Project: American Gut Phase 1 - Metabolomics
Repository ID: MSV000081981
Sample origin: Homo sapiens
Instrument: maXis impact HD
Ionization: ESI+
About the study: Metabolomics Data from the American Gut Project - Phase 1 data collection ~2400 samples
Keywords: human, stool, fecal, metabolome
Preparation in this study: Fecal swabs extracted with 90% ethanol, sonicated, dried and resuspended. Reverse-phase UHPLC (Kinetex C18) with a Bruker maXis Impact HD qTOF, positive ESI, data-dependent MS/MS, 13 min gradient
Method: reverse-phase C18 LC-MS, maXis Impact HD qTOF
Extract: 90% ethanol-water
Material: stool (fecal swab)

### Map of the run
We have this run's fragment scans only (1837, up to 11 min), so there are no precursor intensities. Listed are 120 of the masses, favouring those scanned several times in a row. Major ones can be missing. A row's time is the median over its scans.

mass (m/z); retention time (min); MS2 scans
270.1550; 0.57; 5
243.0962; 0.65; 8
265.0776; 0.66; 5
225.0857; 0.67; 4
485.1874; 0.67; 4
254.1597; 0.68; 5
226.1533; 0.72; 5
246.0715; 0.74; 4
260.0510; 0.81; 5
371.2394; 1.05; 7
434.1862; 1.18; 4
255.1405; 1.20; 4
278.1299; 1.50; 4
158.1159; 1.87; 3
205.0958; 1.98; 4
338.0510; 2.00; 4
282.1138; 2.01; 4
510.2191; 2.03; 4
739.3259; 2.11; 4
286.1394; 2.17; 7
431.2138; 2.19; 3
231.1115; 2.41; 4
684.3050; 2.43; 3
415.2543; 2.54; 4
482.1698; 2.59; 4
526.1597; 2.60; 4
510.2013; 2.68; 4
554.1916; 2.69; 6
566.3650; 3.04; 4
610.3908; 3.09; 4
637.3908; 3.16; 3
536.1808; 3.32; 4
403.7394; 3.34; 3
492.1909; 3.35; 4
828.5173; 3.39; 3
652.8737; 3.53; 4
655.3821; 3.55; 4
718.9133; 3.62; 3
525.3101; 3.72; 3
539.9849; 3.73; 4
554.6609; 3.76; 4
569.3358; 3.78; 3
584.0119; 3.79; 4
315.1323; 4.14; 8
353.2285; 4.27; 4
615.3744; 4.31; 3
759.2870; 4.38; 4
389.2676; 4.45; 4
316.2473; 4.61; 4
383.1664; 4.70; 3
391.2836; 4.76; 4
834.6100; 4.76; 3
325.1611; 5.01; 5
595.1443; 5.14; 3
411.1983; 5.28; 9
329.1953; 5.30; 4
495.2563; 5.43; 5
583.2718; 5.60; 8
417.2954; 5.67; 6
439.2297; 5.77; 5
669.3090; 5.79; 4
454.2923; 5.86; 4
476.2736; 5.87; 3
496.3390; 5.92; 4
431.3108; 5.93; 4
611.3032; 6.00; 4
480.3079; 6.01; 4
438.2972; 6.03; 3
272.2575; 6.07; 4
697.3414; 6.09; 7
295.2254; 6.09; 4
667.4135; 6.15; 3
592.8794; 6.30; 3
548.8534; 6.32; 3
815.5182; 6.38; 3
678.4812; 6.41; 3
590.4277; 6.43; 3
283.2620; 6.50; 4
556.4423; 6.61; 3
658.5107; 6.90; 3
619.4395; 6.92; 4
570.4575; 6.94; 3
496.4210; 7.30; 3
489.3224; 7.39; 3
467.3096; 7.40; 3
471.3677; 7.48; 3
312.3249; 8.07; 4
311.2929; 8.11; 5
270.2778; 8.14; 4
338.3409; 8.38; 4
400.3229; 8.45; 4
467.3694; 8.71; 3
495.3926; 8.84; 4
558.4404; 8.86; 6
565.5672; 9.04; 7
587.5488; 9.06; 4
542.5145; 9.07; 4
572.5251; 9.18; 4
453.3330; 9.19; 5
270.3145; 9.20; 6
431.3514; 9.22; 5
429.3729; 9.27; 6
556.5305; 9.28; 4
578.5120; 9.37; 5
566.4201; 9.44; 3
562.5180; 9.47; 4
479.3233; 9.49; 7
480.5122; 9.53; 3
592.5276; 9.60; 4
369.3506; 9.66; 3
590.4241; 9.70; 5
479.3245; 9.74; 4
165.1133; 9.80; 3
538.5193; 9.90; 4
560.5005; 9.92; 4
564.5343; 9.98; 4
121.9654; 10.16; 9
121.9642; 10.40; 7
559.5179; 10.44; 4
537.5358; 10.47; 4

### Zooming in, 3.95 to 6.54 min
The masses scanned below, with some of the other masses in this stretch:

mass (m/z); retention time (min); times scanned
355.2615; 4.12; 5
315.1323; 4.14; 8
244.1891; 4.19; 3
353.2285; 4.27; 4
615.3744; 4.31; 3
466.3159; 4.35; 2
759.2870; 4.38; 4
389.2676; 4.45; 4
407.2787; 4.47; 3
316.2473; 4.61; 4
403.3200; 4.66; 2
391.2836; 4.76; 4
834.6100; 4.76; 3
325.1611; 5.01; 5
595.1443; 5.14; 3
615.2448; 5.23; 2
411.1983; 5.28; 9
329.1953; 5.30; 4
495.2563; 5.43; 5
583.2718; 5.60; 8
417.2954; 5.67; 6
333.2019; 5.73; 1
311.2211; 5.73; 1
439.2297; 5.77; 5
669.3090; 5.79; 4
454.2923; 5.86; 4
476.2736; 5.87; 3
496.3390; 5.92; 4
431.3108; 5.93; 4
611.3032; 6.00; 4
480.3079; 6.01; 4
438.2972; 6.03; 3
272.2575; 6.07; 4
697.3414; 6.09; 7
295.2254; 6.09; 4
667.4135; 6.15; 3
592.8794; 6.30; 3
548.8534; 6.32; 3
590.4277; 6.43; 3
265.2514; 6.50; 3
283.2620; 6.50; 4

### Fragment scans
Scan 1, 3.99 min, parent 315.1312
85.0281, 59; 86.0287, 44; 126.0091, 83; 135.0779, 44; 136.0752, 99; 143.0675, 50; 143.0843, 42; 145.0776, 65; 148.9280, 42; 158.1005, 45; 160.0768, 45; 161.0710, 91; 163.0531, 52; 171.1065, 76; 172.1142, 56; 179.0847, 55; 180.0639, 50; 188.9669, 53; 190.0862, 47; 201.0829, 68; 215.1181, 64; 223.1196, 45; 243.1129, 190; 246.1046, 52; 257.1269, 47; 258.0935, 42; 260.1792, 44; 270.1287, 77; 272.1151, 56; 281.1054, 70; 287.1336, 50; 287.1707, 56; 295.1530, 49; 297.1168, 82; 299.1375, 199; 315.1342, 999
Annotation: By mass alone: 85.0281 C4H5O2+.

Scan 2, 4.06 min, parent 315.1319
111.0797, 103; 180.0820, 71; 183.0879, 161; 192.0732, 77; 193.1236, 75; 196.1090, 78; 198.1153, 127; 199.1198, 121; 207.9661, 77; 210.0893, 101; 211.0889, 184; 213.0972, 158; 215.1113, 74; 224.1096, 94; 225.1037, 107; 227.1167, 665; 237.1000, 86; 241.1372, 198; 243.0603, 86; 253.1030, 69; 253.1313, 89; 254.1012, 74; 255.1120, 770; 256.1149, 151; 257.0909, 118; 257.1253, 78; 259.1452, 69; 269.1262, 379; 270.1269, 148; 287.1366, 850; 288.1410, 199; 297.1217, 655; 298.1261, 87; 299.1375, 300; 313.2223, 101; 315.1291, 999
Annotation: Precursor loses H2O to 297.1217, CO to 287.1366, CH2O2 to 269.1262. Candidate ion formulas, none certain: C15H20N2NaO4+ 0.08.

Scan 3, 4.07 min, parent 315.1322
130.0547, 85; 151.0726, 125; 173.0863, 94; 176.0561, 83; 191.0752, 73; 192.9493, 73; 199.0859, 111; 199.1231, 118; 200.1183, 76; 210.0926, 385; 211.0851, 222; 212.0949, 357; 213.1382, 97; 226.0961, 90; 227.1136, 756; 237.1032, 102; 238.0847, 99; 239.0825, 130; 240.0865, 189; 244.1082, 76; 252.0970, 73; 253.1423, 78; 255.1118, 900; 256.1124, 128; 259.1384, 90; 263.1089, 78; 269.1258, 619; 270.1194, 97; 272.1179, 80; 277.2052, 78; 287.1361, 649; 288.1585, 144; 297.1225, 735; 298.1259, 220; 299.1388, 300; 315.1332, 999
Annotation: Ion formula probably C17H19N2O4+. This scan alone may not settle the call.

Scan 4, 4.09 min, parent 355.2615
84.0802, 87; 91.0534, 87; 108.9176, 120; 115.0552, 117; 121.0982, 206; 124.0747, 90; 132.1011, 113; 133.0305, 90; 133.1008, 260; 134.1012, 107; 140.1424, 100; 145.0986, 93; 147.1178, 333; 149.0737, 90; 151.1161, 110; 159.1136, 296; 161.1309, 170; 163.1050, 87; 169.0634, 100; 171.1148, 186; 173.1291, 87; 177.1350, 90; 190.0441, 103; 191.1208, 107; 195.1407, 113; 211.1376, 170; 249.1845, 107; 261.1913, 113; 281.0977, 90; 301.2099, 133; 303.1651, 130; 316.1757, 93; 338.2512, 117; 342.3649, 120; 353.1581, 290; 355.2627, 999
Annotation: By mass alone: 140.1424 C9H18N+, 133.1008 C10H13+, 91.0534 C7H7+, 84.0802 C5H10N+.

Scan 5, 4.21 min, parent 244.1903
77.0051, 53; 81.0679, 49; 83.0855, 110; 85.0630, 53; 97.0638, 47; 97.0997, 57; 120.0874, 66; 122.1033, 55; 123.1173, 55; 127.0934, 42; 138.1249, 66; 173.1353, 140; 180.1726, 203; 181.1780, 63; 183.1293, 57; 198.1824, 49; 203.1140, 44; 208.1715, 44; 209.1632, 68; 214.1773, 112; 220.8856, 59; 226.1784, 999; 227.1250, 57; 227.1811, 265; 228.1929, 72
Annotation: Likely formula C13H25NO3 ([M+H]+, ion C13H26NO3+).
Ranked candidates for C13H25NO3 [M+H]+:
- N-Undecanoylglycine, CCCCCCCCCCC(=O)NCC(=O)O (0.22)
- none of these (0.78)
Annotated peaks:
- 83.0855: C6H11+
- 97.0638: C6H9O+
- 123.1173: C9H15+
- 226.1784: C13H24NO2+ (H2O lost)

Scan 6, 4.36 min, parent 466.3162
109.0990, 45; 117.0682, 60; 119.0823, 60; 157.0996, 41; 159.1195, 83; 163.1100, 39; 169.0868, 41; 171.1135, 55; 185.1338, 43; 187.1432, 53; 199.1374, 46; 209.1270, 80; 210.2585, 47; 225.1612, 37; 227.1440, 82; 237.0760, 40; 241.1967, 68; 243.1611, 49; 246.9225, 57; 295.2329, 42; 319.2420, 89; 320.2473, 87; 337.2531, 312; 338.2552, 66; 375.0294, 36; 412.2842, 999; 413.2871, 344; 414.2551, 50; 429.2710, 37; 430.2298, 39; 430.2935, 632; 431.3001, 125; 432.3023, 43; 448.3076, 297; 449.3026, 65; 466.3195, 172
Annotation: Level 3: C26H43NO6 | [M+H]+ | glycocholic acid or isomer | C(=O)(CCC(C)C1CCC2C3C(O)CC4CC(O)CCC4(C)C3CC(O)C12C)NCC(=O)O. Class: Lipids and lipid-like molecules > Steroids and steroid derivatives.
Annotated peaks:
- 227.1440: C16H19O+
- 319.2420: C24H31+
- 337.2531: C24H33O+
- 412.2842: C26H38NO3+ (3 H2O lost)
- 430.2935: C26H40NO4+ (2 H2O lost)
- 431.3001: C26H41NO4+•
- 448.3076: C26H42NO5+ (H2O lost)
- 466.3195: C26H44NO6+ (precursor)

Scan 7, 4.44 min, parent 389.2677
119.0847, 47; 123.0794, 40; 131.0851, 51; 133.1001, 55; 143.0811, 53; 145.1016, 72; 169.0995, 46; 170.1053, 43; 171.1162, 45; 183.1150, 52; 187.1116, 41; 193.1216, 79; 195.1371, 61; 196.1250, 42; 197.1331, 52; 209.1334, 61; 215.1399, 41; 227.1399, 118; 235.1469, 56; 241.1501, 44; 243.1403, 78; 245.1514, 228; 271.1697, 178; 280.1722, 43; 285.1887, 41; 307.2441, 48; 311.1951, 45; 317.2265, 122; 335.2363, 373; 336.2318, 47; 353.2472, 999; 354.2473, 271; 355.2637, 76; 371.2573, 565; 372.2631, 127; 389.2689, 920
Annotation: Composition C24H37O4+; not identified further. Likely class: Steroids and steroid derivatives.
Annotated peaks:
- 119.0847: C9H11+
- 123.0794: C8H11O+
- 131.0851: C10H11+
- 133.1001: C10H13+
- 145.1016: C11H13+
- 171.1162: C13H15+
- 187.1116: C13H15O+
- 193.1216: C12H17O2+
- 195.1371: C12H19O2+
- 197.1331: C15H17+
- 271.1697: C18H23O2+
- 317.2265: C24H29+
- 335.2363: C24H31O+ (3 H2O lost)
- 353.2472: C24H33O2+ (2 H2O lost)
- 371.2573: C24H35O3+ (H2O lost)
- 389.2689: C24H37O4+ (precursor)

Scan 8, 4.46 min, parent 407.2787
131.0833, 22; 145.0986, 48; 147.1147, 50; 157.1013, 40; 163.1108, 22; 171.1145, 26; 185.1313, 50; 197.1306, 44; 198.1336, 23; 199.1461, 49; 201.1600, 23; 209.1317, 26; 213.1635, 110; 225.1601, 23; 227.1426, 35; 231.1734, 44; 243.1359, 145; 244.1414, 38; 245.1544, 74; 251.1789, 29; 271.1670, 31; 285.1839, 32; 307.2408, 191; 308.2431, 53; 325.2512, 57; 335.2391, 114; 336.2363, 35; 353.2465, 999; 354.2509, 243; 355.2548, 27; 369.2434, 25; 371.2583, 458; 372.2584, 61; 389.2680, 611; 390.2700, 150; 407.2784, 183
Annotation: Formula C24H38O5, ion [M+H]+. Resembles 3-alpha-7-beta-12-keto (CC(CCC(=O)O)C1CCC2C3C(O)CC4CC(O)CCC4(C)C3CC(=O)C12C) but not peak for peak; possibly an isomer. The isomer 7-Ketodeoxycholic acid (CC(CCC(=O)O)C1CCC2C3C(=O)CC4CC(O)CCC4(C)C3CC(O)C12C) fits about as well. (Steroids and steroid derivatives).
Annotated peaks:
- 157.1013: C12H13+
- 163.1108: C11H15O+
- 185.1313: C14H17+
- 213.1635: C16H21+
- 231.1734: C16H23O+
- 245.1544: C16H21O2+
- 307.2408: C23H31+
- 325.2512: C23H33O+
- 353.2465: C24H33O2+ (3 H2O lost)
- 371.2583: C24H35O3+ (2 H2O lost)
- 389.2680: C24H37O4+ (H2O lost)
- 407.2784: C24H39O5+ (precursor)

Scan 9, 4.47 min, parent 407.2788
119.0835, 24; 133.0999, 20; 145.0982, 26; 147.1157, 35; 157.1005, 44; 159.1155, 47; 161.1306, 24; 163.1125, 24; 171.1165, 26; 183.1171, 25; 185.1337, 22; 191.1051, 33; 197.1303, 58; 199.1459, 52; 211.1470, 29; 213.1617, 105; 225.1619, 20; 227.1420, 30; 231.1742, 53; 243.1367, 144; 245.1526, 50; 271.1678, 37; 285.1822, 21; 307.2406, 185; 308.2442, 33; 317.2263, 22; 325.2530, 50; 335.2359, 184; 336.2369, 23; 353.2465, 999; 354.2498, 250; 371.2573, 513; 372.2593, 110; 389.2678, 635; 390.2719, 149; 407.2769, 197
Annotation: Level 3: C24H38O5 | [M+H]+ | 3-alpha-7-beta-12-keto or isomer | CC(CCC(=O)O)C1CCC2C3C(O)CC4CC(O)CCC4(C)C3CC(=O)C12C. (Lipids and lipid-like molecules / Steroids and steroid derivatives).
Annotated peaks:
- 147.1157: C11H15+
- 157.1005: C12H13+
- 171.1165: C13H15+
- 183.1171: C14H15+
- 191.1051: C12H15O2+
- 211.1470: C16H19+
- 231.1742: C16H23O+
- 245.1526: C16H21O2+
- 307.2406: C23H31+
- 317.2263: C24H29+
- 325.2530: C23H33O+
- 335.2359: C24H31O+
- 353.2465: C24H33O2+ (3 H2O lost)
- 371.2573: C24H35O3+ (2 H2O lost)
- 389.2678: C24H37O4+ (H2O lost)
- 407.2769: C24H39O5+ (precursor)

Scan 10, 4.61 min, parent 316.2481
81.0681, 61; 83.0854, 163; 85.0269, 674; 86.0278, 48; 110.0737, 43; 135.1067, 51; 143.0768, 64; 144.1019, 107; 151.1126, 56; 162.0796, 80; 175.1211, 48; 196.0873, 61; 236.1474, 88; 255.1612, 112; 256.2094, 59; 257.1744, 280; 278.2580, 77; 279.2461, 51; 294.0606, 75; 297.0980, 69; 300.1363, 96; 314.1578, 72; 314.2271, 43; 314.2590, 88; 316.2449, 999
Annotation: acylcarnitine; CAR 10:0; C17H33NO4; [M+H]+.
Annotated peaks:
- 83.0854: C6H11+
- 144.1019: C7H14NO2+
- 257.1744: C14H25O4+ (C3H9N lost)
- 316.2449: C17H34NO4+ (precursor)

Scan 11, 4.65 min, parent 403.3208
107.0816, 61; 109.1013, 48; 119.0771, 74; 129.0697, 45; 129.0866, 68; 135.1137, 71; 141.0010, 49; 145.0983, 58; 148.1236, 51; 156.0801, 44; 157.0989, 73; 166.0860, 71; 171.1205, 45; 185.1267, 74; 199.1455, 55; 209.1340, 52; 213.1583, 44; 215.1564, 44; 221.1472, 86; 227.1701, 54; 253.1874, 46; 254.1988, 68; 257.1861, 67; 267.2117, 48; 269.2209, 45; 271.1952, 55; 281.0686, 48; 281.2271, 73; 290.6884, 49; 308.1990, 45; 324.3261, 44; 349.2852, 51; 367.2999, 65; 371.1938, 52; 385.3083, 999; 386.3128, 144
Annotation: Composition C26H43O3+; not identified further.
Annotated peaks:
- 109.1013: C8H13+
- 129.0697: C10H9+
- 367.2999: C26H39O+ (2 H2O lost)
- 385.3083: C26H41O2+ (H2O lost)

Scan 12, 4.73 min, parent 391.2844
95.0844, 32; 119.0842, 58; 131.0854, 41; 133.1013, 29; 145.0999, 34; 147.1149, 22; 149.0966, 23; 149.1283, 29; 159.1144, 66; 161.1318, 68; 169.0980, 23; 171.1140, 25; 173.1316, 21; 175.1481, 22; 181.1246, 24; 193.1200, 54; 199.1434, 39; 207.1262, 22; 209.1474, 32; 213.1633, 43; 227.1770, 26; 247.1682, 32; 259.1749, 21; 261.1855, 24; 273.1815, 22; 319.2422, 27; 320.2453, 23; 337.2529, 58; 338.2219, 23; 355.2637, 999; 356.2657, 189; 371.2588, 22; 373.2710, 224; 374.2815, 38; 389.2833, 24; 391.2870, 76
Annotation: Composition C24H39O4+; not identified further. Likely class: Steroids and steroid derivatives.
Annotated peaks:
- 131.0854: C10H11+
- 161.1318: C12H17+
- 213.1633: C16H21+
- 337.2529: C24H33O+ (3 H2O lost)
- 355.2637: C24H35O2+ (2 H2O lost)
- 373.2710: C24H37O3+ (H2O lost)

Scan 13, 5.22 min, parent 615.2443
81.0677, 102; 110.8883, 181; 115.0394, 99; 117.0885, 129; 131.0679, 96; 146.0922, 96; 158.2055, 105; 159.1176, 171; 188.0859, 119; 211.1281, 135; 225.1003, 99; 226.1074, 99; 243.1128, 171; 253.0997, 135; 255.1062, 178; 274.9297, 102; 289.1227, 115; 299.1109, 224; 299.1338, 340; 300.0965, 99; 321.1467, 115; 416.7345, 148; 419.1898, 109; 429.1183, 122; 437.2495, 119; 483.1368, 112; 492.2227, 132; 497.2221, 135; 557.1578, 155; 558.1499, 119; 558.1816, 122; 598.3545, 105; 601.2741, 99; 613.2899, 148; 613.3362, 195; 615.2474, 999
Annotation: Ion formula probably C33H35N4O8+. This scan alone may not settle the call.
Annotated peaks:
- 115.0394: C5H7O3+
- 146.0922: C5H12N3O2+
- 211.1281: C7H19N2O5+
- 225.1003: C11H15NO4+•
- 226.1074: C11H16NO4+
- 243.1128: C14H15N2O2+
- 253.0997: C20H13+
- 255.1062: C9H19O8+
- 289.1227: C20H17O2+
- 299.1109: C14H19O7+
- 299.1338: C12H19N4O5+
- 300.0965: C15H14N3O4+
- 321.1467: C21H21O3+
- 419.1898: C20H27N4O6+
- 429.1183: C23H17N4O5+
- 615.2474: C33H35N4O8+ (precursor)

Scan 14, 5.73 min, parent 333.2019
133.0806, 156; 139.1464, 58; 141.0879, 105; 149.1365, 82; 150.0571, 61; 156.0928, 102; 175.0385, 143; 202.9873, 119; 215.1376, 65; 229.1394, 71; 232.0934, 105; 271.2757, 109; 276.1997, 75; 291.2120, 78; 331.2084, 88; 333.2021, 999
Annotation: Composition C18H30NaO4+; not identified further. Another ion of the same compound would help confirm this.

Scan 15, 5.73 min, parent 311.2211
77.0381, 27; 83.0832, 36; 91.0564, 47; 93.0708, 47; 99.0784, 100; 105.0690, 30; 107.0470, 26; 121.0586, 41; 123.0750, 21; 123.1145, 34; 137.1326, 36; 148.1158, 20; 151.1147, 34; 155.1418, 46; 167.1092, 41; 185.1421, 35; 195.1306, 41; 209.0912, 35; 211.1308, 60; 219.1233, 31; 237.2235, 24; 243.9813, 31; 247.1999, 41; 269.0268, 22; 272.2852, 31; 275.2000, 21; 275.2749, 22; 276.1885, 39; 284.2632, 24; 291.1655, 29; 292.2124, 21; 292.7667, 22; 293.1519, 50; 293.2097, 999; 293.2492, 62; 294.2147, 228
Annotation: Tentatively the lipid FA 18:3;O2 (C18H30O4, [M+H]+).
Annotated peaks:
- 155.1418: C10H19O+
- 293.2097: C18H29O3+ (H2O lost)

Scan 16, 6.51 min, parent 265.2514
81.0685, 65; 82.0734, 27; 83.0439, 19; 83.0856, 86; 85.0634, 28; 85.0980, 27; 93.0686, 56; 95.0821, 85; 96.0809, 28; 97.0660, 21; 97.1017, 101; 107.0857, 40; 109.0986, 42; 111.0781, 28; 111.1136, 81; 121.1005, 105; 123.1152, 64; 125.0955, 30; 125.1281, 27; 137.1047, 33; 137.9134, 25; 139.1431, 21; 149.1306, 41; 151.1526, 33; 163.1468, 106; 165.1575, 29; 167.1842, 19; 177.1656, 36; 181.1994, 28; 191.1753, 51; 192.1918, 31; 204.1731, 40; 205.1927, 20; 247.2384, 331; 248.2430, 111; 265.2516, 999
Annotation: Ion formula probably C18H33O+.

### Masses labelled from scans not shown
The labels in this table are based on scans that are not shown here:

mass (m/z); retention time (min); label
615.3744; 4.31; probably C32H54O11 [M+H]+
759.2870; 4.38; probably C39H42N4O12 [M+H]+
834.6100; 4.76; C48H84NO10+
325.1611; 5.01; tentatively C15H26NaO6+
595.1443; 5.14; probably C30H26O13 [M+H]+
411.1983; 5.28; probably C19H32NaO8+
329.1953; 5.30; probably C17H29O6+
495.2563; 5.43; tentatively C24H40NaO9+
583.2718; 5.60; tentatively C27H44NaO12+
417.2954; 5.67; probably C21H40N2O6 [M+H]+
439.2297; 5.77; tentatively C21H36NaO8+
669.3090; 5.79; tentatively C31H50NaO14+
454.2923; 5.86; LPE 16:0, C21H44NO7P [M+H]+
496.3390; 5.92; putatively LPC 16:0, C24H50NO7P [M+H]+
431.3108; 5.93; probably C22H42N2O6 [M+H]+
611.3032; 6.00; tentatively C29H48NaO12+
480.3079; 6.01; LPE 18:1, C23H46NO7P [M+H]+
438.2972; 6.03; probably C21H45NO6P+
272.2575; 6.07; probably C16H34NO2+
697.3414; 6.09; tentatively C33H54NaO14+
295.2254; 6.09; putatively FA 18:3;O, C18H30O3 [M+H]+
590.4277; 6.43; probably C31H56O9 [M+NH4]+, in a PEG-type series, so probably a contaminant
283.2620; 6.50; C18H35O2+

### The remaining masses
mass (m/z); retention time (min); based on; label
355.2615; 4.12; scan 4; unknown
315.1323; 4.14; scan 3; tentatively C17H19N2O4+
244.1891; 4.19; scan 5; probably C13H25NO3 [M+H]+
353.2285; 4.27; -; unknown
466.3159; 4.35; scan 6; tentatively glycocholic acid or an isomer, C26H43NO6 [M+H]+
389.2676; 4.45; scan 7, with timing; probably [M+H-H2O]+ of the molecule that gives 407.2787 (tentatively 3-alpha-7-beta-12-keto or an isomer)
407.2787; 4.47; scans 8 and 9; tentatively 3-alpha-7-beta-12-keto or an isomer, C24H38O5 [M+H]+
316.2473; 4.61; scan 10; CAR 10:0, C17H33NO4 [M+H]+
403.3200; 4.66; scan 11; C26H43O3+
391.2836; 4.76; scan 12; C24H39O4+
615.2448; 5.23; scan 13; tentatively C33H35N4O8+
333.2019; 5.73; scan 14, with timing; probably [M+Na]+ of the molecule that gives 311.2211 (tentatively FA 18:3;O2)
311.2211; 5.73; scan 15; tentatively FA 18:3;O2, C18H30O4 [M+H]+
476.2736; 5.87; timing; probably [M+Na]+ of the molecule that gives 454.2923 (LPE 16:0)
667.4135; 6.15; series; probably an ethoxylated polymer, one of a series with steps of C2H4O
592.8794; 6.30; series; probably an ethoxylated polymer, one of a series with steps of C2H4O
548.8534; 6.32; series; probably an ethoxylated polymer, one of a series with steps of C2H4O
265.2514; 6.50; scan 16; tentatively C18H33O+

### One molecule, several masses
- At 4.47 min, 2 masses probably come from one molecule, tentatively 3-alpha-7-beta-12-keto or an isomer (C24H38O5): 407.2787 [M+H]+ and 389.2676 [M+H-H2O]+.
- At 5.73 min, 2 masses probably come from one molecule, tentatively FA 18:3;O2 (C18H30O4): 311.2211 [M+H]+ and 333.2019 [M+Na]+.
- At 5.86 min, 2 masses probably come from one molecule, LPE 16:0 (C21H44NO7P): 454.2923 [M+H]+ and 476.2736 [M+Na]+.